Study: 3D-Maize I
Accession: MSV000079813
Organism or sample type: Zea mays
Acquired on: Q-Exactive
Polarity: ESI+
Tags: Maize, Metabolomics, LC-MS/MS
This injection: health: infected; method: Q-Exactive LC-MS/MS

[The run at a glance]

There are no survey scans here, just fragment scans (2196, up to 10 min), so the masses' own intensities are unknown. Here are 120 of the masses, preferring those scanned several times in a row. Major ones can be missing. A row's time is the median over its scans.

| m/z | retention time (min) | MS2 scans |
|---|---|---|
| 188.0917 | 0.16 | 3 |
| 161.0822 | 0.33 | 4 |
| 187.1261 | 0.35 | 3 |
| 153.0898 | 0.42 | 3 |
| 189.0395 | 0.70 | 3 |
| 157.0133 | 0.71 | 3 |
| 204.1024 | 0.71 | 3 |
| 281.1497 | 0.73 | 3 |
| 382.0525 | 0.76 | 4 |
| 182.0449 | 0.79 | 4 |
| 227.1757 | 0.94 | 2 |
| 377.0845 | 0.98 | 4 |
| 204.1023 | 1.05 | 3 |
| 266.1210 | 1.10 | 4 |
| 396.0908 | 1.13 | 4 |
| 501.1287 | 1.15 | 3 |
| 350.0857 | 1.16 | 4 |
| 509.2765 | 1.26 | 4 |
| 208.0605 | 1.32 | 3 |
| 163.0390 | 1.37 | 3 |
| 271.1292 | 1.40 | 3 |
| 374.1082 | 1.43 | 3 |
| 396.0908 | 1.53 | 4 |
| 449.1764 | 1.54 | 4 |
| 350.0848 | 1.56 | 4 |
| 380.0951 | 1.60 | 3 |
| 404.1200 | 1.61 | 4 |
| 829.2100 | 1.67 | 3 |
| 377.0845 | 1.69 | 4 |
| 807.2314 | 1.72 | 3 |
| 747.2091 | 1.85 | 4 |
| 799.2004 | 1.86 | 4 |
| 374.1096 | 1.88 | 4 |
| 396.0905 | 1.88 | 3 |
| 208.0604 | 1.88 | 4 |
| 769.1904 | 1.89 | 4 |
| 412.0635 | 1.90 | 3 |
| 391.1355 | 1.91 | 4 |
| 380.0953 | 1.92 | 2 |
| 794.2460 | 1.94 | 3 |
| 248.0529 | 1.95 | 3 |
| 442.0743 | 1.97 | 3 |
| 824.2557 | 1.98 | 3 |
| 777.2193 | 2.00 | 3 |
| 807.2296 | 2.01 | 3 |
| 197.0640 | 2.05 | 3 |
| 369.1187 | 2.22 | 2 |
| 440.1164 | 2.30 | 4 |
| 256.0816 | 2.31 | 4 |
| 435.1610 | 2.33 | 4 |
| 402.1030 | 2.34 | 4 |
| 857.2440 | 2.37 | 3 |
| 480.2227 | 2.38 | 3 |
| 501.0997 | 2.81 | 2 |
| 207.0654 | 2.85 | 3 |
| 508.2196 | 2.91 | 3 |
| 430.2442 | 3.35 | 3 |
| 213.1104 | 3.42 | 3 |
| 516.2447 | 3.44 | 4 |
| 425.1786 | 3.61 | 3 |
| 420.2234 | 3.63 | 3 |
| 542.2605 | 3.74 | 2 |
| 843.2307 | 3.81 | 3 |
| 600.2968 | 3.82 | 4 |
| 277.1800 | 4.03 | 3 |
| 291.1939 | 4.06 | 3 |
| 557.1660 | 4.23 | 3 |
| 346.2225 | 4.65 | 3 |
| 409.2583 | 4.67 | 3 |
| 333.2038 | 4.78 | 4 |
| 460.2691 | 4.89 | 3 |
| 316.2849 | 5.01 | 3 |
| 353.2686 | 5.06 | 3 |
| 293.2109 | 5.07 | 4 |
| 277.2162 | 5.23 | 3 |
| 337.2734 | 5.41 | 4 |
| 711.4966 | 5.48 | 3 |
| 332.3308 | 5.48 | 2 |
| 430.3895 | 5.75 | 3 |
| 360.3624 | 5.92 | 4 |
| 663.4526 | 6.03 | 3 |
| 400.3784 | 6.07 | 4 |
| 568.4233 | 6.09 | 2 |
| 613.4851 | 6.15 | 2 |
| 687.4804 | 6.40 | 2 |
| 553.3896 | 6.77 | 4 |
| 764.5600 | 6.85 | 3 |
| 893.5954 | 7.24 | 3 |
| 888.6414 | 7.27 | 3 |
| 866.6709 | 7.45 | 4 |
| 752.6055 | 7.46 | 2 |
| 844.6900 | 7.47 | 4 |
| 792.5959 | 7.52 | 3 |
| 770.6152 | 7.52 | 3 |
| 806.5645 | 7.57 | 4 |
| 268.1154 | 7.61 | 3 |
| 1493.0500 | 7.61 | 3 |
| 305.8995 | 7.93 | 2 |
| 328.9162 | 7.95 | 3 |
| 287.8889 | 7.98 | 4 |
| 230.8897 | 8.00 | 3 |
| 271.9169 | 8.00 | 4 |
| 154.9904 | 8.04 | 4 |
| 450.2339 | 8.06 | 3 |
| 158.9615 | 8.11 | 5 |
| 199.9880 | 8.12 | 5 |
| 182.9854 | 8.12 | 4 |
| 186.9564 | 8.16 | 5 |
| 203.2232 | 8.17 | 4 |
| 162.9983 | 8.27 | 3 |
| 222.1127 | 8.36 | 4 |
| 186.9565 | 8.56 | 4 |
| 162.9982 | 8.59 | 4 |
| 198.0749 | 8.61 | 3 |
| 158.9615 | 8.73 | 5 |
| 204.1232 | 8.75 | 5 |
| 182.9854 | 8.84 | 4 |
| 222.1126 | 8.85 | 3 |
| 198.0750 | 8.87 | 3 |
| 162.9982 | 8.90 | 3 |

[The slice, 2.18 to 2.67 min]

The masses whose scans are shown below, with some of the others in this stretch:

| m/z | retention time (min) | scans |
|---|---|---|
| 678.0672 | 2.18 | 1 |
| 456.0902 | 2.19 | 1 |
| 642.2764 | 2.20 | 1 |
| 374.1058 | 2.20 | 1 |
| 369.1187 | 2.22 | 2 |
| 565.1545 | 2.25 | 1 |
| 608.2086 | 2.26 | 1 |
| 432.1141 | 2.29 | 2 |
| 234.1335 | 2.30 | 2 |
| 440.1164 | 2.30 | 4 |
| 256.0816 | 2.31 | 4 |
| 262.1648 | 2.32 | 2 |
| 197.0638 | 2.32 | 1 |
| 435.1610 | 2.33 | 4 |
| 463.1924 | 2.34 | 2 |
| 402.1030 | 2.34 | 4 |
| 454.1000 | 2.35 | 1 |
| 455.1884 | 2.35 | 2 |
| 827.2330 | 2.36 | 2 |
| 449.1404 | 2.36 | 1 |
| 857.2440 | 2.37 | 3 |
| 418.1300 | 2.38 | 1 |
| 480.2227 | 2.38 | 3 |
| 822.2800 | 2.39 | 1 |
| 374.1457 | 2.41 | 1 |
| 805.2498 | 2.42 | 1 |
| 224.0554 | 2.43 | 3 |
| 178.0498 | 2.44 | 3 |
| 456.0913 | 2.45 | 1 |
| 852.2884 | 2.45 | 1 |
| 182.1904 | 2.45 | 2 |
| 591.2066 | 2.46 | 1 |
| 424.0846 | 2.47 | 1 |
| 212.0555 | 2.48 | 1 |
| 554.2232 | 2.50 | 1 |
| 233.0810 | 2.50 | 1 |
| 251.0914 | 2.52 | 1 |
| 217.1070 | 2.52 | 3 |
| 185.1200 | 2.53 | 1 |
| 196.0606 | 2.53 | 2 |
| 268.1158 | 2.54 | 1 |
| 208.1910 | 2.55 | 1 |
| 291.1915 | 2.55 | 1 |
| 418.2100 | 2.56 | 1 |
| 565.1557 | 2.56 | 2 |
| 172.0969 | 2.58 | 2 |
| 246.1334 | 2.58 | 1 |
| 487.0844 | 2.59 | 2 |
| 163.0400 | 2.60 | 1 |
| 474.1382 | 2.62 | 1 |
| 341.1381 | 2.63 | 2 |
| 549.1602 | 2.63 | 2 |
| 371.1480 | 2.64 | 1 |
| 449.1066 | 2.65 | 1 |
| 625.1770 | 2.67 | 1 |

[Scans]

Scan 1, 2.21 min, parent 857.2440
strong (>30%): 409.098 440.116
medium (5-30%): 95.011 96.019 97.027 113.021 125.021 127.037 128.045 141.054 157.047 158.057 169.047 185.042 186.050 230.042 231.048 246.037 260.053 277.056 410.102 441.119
Ion formula probably C34H46N2NaO22+.
Peak assignments: 95.011: C3H4NaO2+ | 97.027: C3H6NaO2+ | 113.021: C3H6NaO3+ | 125.021: C4H6NaO3+ | 127.037: C4H8NaO3+ | 141.054: C7H9O3+ | 157.047: C5H10NaO4+ | 158.057: C8H9NNaO+ | 169.047: C6H10NaO4+ | 185.042: C6H10NaO5+ | 230.042: C10H9NNaO4+ | 246.037: C10H9NNaO5+ | 260.053: C11H11NNaO5+ | 277.056: C10H13O9+

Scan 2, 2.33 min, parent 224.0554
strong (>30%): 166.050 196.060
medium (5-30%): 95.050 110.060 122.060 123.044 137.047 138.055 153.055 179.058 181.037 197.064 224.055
Ion formula C10H10NO5+; adduct and structure open.
Peak assignments: 95.050: C6H7O+ (C4H3NO4 lost) | 110.060: C6H8NO+ (C4H2O4 lost) | 122.060: C7H8NO+ (C3H2O4 lost) | 123.044: C7H7O2+ (C3H3NO3 lost) | 137.047: C7H7NO2+• | 138.055: C7H8NO2+ (C3H2O3 lost) | 153.055: C8H9O3+ (C2HNO2 lost) | 166.050: C8H8NO3+ (C2H2O2 lost) | 181.037: C8H7NO4+• | 196.060: C9H10NO4+ (CO lost) | 224.055: C10H10NO5+ precursor

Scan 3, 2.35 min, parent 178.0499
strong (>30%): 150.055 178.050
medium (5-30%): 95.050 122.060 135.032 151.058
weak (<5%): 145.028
Ion formula C9H8NO3+; adduct and structure open.
Peak assignments: 95.050: C6H7O+ (C3HNO2 lost) | 122.060: C7H8NO+ (C2O2 lost) | 150.055: C8H8NO2+ (CO lost) | 178.050: C9H8NO3+ precursor

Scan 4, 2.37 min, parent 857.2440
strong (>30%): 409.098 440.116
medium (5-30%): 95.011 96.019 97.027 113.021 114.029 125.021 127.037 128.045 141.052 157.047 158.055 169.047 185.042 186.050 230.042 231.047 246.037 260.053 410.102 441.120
Ion formula probably C34H46N2NaO22+.
Peak assignments: 95.011: C3H4NaO2+ | 97.027: C3H6NaO2+ | 113.021: C3H6NaO3+ | 125.021: C4H6NaO3+ | 127.037: C4H8NaO3+ | 141.052: C5H10NaO3+ | 157.047: C5H10NaO4+ | 169.047: C6H10NaO4+ | 185.042: C6H10NaO5+ | 230.042: C10H9NNaO4+ | 246.037: C10H9NNaO5+ | 260.053: C11H11NNaO5+ | 440.116: C17H23NNaO11+

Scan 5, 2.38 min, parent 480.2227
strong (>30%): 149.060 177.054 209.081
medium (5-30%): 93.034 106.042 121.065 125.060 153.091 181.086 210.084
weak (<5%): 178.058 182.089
C24H34NO9+; most likely C24H30O9 as [M+NH4]+. No structure assigned.
Peak assignments: 93.034: C6H5O+ | 121.065: C8H9O+ | 125.060: C7H9O2+ | 149.060: C9H9O2+ | 153.091: C9H13O2+ | 177.054: C10H9O3+ | 181.086: C10H13O3+ | 209.081: C11H13O4+

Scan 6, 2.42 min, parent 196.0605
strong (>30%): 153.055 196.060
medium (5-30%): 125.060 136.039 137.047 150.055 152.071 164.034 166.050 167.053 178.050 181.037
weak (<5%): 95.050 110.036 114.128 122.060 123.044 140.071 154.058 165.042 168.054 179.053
Ion formula C9H10NO4+; adduct and structure open.
Peak assignments: 95.050: C6H7O+ (C3H3NO3 lost) | 110.036: C6H6O2+• | 122.060: C7H8NO+ (C2H2O3 lost) | 123.044: C7H7O2+ (C2H3NO2 lost) | 125.060: C7H9O2+ (C2HNO2 lost) | 136.039: C7H6NO2+ (C2H4O2 lost) | 137.047: C7H7NO2+• | 140.071: C7H10NO2+ (C2O2 lost) | 150.055: C8H8NO2+ (CH2O2 lost) | 152.071: C8H10NO2+ (CO2 lost) | 153.055: C8H9O3+ (HNCO lost) | 164.034: C8H6NO3+ (CH4O lost) | 165.042: C8H7NO3+• | 166.050: C8H8NO3+ (CH2O lost) | 178.050: C9H8NO3+ (H2O lost) | 181.037: C8H7NO4+• | 196.060: C9H10NO4+ precursor

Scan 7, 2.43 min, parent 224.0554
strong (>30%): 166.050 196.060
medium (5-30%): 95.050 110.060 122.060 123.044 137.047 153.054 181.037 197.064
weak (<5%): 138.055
Ion formula C10H10NO5+; adduct and structure open.
Peak assignments: 95.050: C6H7O+ (C4H3NO4 lost) | 110.060: C6H8NO+ (C4H2O4 lost) | 122.060: C7H8NO+ (C3H2O4 lost) | 123.044: C7H7O2+ (C3H3NO3 lost) | 137.047: C7H7NO2+• | 138.055: C7H8NO2+ (C3H2O3 lost) | 153.054: C8H9O3+ (C2HNO2 lost) | 166.050: C8H8NO3+ (C2H2O2 lost) | 196.060: C9H10NO4+ (CO lost)

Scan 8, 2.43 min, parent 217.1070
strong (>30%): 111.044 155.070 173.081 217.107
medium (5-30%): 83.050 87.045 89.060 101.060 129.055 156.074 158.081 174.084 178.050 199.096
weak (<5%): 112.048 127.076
[M+H]+ of C10H16O5; a weak lead is Lactone G (AA-DEG), O=C1CCCCC(=O)OCCOCCO1 or something close to it.
Peak assignments: 83.050: C5H7O+ (C5H10O4 lost) | 87.045: C4H7O2+ (C6H10O3 lost) | 89.060: C4H9O2+ (C6H8O3 lost) | 101.060: C5H9O2+ (C5H8O3 lost) | 111.044: C6H7O2+ (C4H10O3 lost) | 127.076: C7H11O2+ (C3H6O3 lost) | 129.055: C6H9O3+ (C4H8O2 lost) | 155.070: C8H11O3+ (C2H6O2 lost) | 173.081: C8H13O4+ (C2H4O lost) | 199.096: C10H15O4+ (H2O lost) | 217.107: C10H17O5+ precursor
Candidates for C10H16O5 [M+H]+, with the chance of each: Lactone G (AA-DEG), O=C1CCCCC(=O)OCCOCCO1 (31%) | something else (69%)

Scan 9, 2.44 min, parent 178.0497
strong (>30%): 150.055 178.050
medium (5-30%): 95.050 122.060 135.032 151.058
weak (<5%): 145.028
Ion formula C9H8NO3+; adduct and structure open.
Peak assignments: 95.050: C6H7O+ (C3HNO2 lost) | 122.060: C7H8NO+ (C2O2 lost) | 150.055: C8H8NO2+ (CO lost) | 178.050: C9H8NO3+ precursor

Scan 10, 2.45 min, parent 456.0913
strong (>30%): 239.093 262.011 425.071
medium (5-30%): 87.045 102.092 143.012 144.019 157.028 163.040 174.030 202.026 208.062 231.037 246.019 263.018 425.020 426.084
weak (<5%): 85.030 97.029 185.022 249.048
C17H23KNO11+; most likely C17H23NO11 as [M+K]+. No structure assigned. Another ion of the same compound would help confirm this.
Peak assignments: 85.030: C4H5O2+ | 97.029: C5H5O2+ | 102.092: C5H12NO+ | 163.040: C9H7O3+ | 185.022: C6H10KO4+ | 202.026: C9H9KNO2+ | 239.093: C12H15O5+ | 262.011: C10H9KNO5+ (C7H14O6 lost) | 263.018: C10H10KNO5+• | 425.071: C16H20KNO10+•

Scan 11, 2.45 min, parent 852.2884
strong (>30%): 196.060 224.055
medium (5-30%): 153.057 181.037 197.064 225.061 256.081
C34H50N3O22+; most likely C17H23NO11 as [2M+NH4]+. No structure assigned. Another ion of the same compound would help confirm this.
Peak assignments: 181.037: C8H7NO4+• | 196.060: C9H10NO4+ | 224.055: C10H10NO5+ | 256.081: C11H14NO6+

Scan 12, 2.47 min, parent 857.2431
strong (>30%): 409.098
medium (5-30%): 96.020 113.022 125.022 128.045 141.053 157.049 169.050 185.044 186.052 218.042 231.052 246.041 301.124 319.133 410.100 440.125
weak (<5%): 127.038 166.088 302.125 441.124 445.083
Elutes with scan 10, and together they fit one molecule, C17H23NO11, as [M+K]+ there and [2M+Na]+ here. So this ion is probably C34H46N2NaO22+.
Peak assignments: 125.022: C4H6NaO3+ | 127.038: C6H7O3+ | 141.053: C5H10NaO3+ | 157.049: C7H9O4+ | 169.050: C8H9O4+ | 185.044: C8H9O5+ | 231.052: C9H11O7+ | 246.041: C12H8NO5+ | 319.133: C21H19O3+

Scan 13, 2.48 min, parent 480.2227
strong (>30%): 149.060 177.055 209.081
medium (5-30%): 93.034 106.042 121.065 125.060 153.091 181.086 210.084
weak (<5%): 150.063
C24H34NO9+; most likely C24H30O9 as [M+NH4]+. No structure assigned.
Peak assignments: 93.034: C6H5O+ | 121.065: C8H9O+ | 125.060: C7H9O2+ | 149.060: C9H9O2+ | 153.091: C9H13O2+ | 177.055: C10H9O3+ | 181.086: C10H13O3+ | 209.081: C11H13O4+

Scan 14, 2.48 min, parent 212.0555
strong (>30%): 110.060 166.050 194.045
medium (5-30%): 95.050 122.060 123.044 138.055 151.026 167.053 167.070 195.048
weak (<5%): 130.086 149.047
[M+H]+ of C9H9NO5, probably DIMBOA, COc1ccc2c(c1)OC(O)C(=O)N2O. Likely class: Benzoxazines.
Peak assignments: 95.050: C6H7O+ (C3H3NO4 lost) | 110.060: C6H8NO+ (C3H2O4 lost) | 122.060: C7H8NO+ (C2H2O4 lost) | 123.044: C7H7O2+ (C2H3NO3 lost) | 138.055: C7H8NO2+ (C2H2O3 lost) | 166.050: C8H8NO3+ (CH2O2 lost) | 194.045: C9H8NO4+ (H2O lost)
Candidates for C9H9NO5 [M+H]+, with the chance of each: DIMBOA, COc1ccc2c(c1)OC(O)C(=O)N2O (79%) | something else (21%)

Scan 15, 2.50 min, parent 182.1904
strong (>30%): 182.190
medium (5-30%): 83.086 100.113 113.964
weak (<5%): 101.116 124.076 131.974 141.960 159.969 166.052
Ion formula C12H24N+; adduct and structure open. Likely class: Organonitrogen compounds.
Peak assignments: 83.086: C6H11+ (C6H13N lost) | 100.113: C6H14N+ (C6H10 lost) | 182.190: C12H24N+ precursor

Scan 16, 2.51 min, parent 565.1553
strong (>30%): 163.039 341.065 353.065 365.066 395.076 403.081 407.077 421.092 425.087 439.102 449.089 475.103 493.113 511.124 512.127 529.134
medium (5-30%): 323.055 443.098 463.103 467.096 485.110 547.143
[M+H]+ of C26H28O14; a weak lead is CC1OC(c2c(O)c(C3OCC(O)C(O)C3O)c3oc(-c4ccc(O)c(O)c4)cc(=O)c3c2O)C(O)C(O)C1O or something close to it.
Peak assignments: 163.039: C9H7O3+ | 323.055: C18H11O6+ | 341.065: C18H13O7+ | 353.065: C19H13O7+ | 403.081: C23H15O7+ | 421.092: C23H17O8+ | 439.102: C23H19O9+ | 443.098: C22H19O10+ (C4H10O4 lost) | 449.089: C24H17O9+ | 463.103: C25H19O9+ | 467.096: C24H19O10+ | 475.103: C26H19O9+ | 485.110: C24H21O11+ | 493.113: C26H21O10+ | 511.124: C26H23O11+ (3 H2O lost) | 529.134: C26H25O12+ (2 H2O lost) | 547.143: C26H27O13+ (H2O lost)
Candidates for C26H28O14 [M+H]+, with the chance of each: CC1OC(c2c(O)c(C3OCC(O)C(O)C3O)c3oc(-c4ccc(O)c(O)c4)cc(=O)c3c2O)C(O)C(O)C1O (17%) | CC1OC(c2c(O)c(C3OCC(O)C(O)C3O)c(O)c3c(=O)cc(-c4ccc(O)c(O)c4)oc23)C(O)C(O)C1O (10%) | something else (73%)

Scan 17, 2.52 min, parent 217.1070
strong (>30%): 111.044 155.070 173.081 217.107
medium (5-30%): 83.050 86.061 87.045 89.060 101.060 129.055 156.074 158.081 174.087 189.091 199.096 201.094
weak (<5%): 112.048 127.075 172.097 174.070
Ion formula C10H17O5+; adduct and structure open.
Peak assignments: 83.050: C5H7O+ (C5H10O4 lost) | 87.045: C4H7O2+ (C6H10O3 lost) | 89.060: C4H9O2+ (C6H8O3 lost) | 101.060: C5H9O2+ (C5H8O3 lost) | 111.044: C6H7O2+ (C4H10O3 lost) | 127.075: C7H11O2+ (C3H6O3 lost) | 129.055: C6H9O3+ (C4H8O2 lost) | 155.070: C8H11O3+ (C2H6O2 lost) | 173.081: C8H13O4+ (C2H4O lost) | 199.096: C10H15O4+ (H2O lost) | 217.107: C10H17O5+ precursor

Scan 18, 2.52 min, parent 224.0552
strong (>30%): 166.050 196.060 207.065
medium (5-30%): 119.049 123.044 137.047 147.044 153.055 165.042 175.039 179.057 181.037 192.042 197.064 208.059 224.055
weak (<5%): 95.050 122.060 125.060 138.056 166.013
Ion formula C10H10NO5+; adduct and structure open.
Peak assignments: 95.050: C6H7O+ (C4H3NO4 lost) | 119.049: C8H7O+ (C2H3NO4 lost) | 122.060: C7H8NO+ (C3H2O4 lost) | 123.044: C7H7O2+ (C3H3NO3 lost) | 125.060: C7H9O2+ (C3HNO3 lost) | 137.047: C7H7NO2+• | 138.056: C7H8NO2+ (C3H2O3 lost) | 147.044: C9H7O2+ (CH3NO3 lost) | 153.055: C8H9O3+ (C2HNO2 lost) | 166.013: C7H4NO4+ (C3H6O lost) | 166.050: C8H8NO3+ (C2H2O2 lost) | 181.037: C8H7NO4+• | 196.060: C9H10NO4+ (CO lost) | 224.055: C10H10NO5+ precursor
Candidates, with the chance of each: 6,7-dimethoxy-4H-1,4-benzoxazine-2,3-dione, COc1cc2[nH]c(=O)c(=O)oc2cc1OC as [M+H]+ (7%) | 2,4-Dihydroxy-7,8-dimethoxy-2H-1,4-benzoxazin-3(4H)-one, COc1ccc2c(c1OC)OC(O)C(=O)N2O as [M+H-H2O]+ (6%) | something else (87%)

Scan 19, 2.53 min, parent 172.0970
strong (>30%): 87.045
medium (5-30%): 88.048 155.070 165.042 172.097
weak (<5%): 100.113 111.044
Ion formula C8H14NO3+; adduct and structure open.
Peak assignments: 87.045: C4H7O2+ (C4H7NO lost) | 100.113: C6H14N+ (C2O3 lost) | 111.044: C6H7O2+ (C2H7NO lost) | 155.070: C8H11O3+ (NH3 lost) | 172.097: C8H14NO3+ precursor

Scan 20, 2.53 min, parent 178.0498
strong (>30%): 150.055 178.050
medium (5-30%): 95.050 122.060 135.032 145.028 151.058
C9H8NO3+; most likely C9H7NO3 as [M+H]+. No structure assigned.
Peak assignments: 95.050: C6H7O+ (C3HNO2 lost) | 122.060: C7H8NO+ (C2O2 lost) | 150.055: C8H8NO2+ (CO lost) | 178.050: C9H8NO3+ precursor
Candidates for C9H7NO3 [M+H]+, with the chance of each: 5-Methoxyisatin, COc1ccc2c(c1)C(=O)C(=O)N2 (18%) | something else (82%)

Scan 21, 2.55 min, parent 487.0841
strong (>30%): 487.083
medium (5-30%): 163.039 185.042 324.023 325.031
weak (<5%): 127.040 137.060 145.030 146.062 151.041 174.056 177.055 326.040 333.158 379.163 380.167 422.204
Hyperoside, O=c1c(OC2OC(CO)C(O)C(O)C2O)c(-c2ccc(O)c(O)c2)oc2cc(O)cc(O)c12 or a close isomer (C21H20O12, [M+Na]+). Likely class: Flavonoids.
Peak assignments: 137.060: C8H9O2+ | 163.039: C9H7O3+ | 177.055: C10H9O3+ | 185.042: C6H10NaO5+ | 324.023: C15H9NaO7+• | 325.031: C15H10NaO7+ (C6H10O5 lost) | 326.040: C15H11NaO7+• | 487.083: C21H20NaO12+ precursor
Candidates for C21H20O12 [M+Na]+, with the chance of each: Hyperoside, O=c1c(OC2OC(CO)C(O)C(O)C2O)c(-c2ccc(O)c(O)c2)oc2cc(O)cc(O)c12 (29%) | Isoquercitroside, O=c1c(OC2OC(C(O)CO)C(O)C2O)c(-c2ccc(O)c(O)c2)oc2cc(O)cc(O)c12 (9%) | O=c1c(OC2OC(CO)C(O)C(O)C2O)c(-c2cc(O)cc(O)c2)oc2cc(O)cc(O)c12 (3%) | something else (59%)

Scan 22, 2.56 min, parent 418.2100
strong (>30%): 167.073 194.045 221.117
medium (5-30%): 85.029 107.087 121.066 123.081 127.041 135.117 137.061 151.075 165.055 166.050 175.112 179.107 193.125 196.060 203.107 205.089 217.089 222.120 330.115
Small ions: 135.117 C10H15+, 123.081 C8H11O+, 85.029 C4H5O2+.

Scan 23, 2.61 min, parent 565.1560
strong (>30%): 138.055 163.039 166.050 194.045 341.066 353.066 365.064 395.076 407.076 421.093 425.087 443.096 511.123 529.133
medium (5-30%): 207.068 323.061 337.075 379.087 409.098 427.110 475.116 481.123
Ion formula C26H29O14+; adduct and structure open. This scan alone may not settle the call.

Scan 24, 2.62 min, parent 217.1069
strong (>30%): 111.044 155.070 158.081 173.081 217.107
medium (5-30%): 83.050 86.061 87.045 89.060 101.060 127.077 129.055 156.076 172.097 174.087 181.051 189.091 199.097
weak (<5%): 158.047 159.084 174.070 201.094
[M+H]+ of C10H16O5; best candidate, uncertain: Lactone G (AA-DEG), O=C1CCCCC(=O)OCCOCCO1. This scan alone may not settle the call.
Peak assignments: 83.050: C5H7O+ (C5H10O4 lost) | 87.045: C4H7O2+ (C6H10O3 lost) | 89.060: C4H9O2+ (C6H8O3 lost) | 101.060: C5H9O2+ (C5H8O3 lost) | 111.044: C6H7O2+ (C4H10O3 lost) | 129.055: C6H9O3+ (C4H8O2 lost) | 155.070: C8H11O3+ (C2H6O2 lost) | 173.081: C8H13O4+ (C2H4O lost) | 199.097: C10H15O4+ (H2O lost) | 217.107: C10H17O5+ precursor
Candidates for C10H16O5 [M+H]+, with the chance of each: Lactone G (AA-DEG), O=C1CCCCC(=O)OCCOCCO1 (58%) | something else (42%)

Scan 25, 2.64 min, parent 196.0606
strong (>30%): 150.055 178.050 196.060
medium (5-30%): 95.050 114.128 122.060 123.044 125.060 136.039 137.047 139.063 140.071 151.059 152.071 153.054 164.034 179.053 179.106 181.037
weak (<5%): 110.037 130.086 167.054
Ion formula C9H10NO4+; adduct and structure open.
Peak assignments: 95.050: C6H7O+ (C3H3NO3 lost) | 122.060: C7H8NO+ (C2H2O3 lost) | 123.044: C7H7O2+ (C2H3NO2 lost) | 125.060: C7H9O2+ (C2HNO2 lost) | 136.039: C7H6NO2+ (C2H4O2 lost) | 137.047: C7H7NO2+• | 140.071: C7H10NO2+ (C2O2 lost) | 150.055: C8H8NO2+ (CH2O2 lost) | 152.071: C8H10NO2+ (CO2 lost) | 153.054: C8H9O3+ (HNCO lost) | 164.034: C8H6NO3+ (CH4O lost) | 178.050: C9H8NO3+ (H2O lost) | 181.037: C8H7NO4+• | 196.060: C9H10NO4+ precursor

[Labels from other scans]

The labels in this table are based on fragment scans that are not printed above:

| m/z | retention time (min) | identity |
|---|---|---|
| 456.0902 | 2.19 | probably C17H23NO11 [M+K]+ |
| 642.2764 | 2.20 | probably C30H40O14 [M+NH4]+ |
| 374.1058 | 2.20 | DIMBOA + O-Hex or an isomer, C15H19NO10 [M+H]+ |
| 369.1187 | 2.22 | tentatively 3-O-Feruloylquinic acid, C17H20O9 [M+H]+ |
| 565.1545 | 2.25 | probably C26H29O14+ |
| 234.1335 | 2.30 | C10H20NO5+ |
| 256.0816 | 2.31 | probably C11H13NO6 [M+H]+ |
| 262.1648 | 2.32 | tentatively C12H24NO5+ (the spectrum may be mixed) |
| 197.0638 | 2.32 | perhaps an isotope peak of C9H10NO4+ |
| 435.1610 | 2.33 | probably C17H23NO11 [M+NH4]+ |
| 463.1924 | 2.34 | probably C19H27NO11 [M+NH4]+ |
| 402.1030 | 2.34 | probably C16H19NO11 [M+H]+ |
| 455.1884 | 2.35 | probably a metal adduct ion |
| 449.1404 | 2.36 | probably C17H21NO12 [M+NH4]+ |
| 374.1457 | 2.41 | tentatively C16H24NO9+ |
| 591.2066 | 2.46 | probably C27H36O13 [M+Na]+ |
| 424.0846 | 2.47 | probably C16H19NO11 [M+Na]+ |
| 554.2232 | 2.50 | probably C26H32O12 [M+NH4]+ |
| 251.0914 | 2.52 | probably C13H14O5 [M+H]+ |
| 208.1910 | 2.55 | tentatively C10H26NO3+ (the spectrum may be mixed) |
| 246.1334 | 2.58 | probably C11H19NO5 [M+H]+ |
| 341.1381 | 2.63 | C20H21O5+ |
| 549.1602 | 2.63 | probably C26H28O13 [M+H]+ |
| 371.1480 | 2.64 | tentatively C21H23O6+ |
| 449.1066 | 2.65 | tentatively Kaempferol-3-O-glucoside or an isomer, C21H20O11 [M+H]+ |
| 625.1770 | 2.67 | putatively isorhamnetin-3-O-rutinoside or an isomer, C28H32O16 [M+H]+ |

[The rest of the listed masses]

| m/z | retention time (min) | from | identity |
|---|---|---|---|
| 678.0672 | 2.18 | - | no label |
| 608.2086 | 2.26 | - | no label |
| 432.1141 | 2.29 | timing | probably [M+H]+ of the molecule that gives 449.1404 (C17H21NO12) |
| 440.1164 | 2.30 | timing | probably [M+Na]+ of the molecule that gives 435.1610 (C17H23NO11) |
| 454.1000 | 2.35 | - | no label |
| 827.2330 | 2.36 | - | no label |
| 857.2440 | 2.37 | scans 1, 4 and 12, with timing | probably [2M+Na]+ of the molecule that gives 456.0913 (C17H23NO11) |
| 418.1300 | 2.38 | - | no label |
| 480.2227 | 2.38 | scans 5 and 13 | probably C24H30O9 [M+NH4]+ |
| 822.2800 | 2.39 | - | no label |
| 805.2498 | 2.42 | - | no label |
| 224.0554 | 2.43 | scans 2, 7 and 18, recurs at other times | C10H10NO5+ (perhaps background, or a peak's tail) |
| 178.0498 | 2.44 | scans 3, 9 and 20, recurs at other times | probably C9H7NO3 [M+H]+ (perhaps background, or a peak's tail) |
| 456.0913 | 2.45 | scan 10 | probably C17H23NO11 [M+K]+ |
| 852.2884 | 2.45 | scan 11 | probably C17H23NO11 [2M+NH4]+ |
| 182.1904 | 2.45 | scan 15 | C12H24N+ |
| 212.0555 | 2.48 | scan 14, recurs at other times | likely DIMBOA, C9H9NO5 [M+H]+ (perhaps background, or a peak's tail) |
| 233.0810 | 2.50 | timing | probably [M+H-H2O]+ of the molecule that gives 251.0914 (C13H14O5) |
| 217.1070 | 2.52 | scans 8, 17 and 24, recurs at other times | tentatively Lactone G (AA-DEG) or an isomer, C10H16O5 [M+H]+, usually a lab contaminant (perhaps background, or a peak's tail) |
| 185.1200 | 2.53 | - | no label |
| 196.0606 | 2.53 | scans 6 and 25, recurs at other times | C9H10NO4+ (perhaps background, or a peak's tail) |
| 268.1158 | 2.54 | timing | probably [M+Na]+ of the molecule that gives 246.1334 (C11H19NO5) |
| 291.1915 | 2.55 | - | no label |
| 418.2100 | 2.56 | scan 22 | no label |
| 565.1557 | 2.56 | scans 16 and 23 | tentatively CC1OC(c2c(O)c(C3OCC(O)C(O)C3O)c3oc(-c4ccc(O)c(O)c4)cc(=O)c3c2O)C(O)C(O)C1O or an isomer, C26H28O14 [M+H]+ |
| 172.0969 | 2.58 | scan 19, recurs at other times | C8H14NO3+ (perhaps background, or a peak's tail) |
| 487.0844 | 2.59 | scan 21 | Hyperoside or an isomer, C21H20O12 [M+Na]+ |
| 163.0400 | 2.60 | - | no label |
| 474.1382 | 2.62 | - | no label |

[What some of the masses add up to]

- At 2.33 min, 2 masses probably come from one molecule, C17H23NO11: 435.1610 [M+NH4]+ and 440.1164 [M+Na]+.
- At 2.36 min, 2 masses probably come from one molecule, C17H21NO12: 449.1404 [M+NH4]+ and 432.1141 [M+H]+.
- At 2.45 min, 2 masses probably come from one molecule, C17H23NO11: 456.0913 [M+K]+ and 857.2440 [2M+Na]+.
- At 2.52 min, 2 masses probably come from one molecule, C13H14O5: 251.0914 [M+H]+ and 233.0810 [M+H-H2O]+.
- At 2.58 min, 2 masses probably come from one molecule, C11H19NO5: 246.1334 [M+H]+ and 268.1158 [M+Na]+.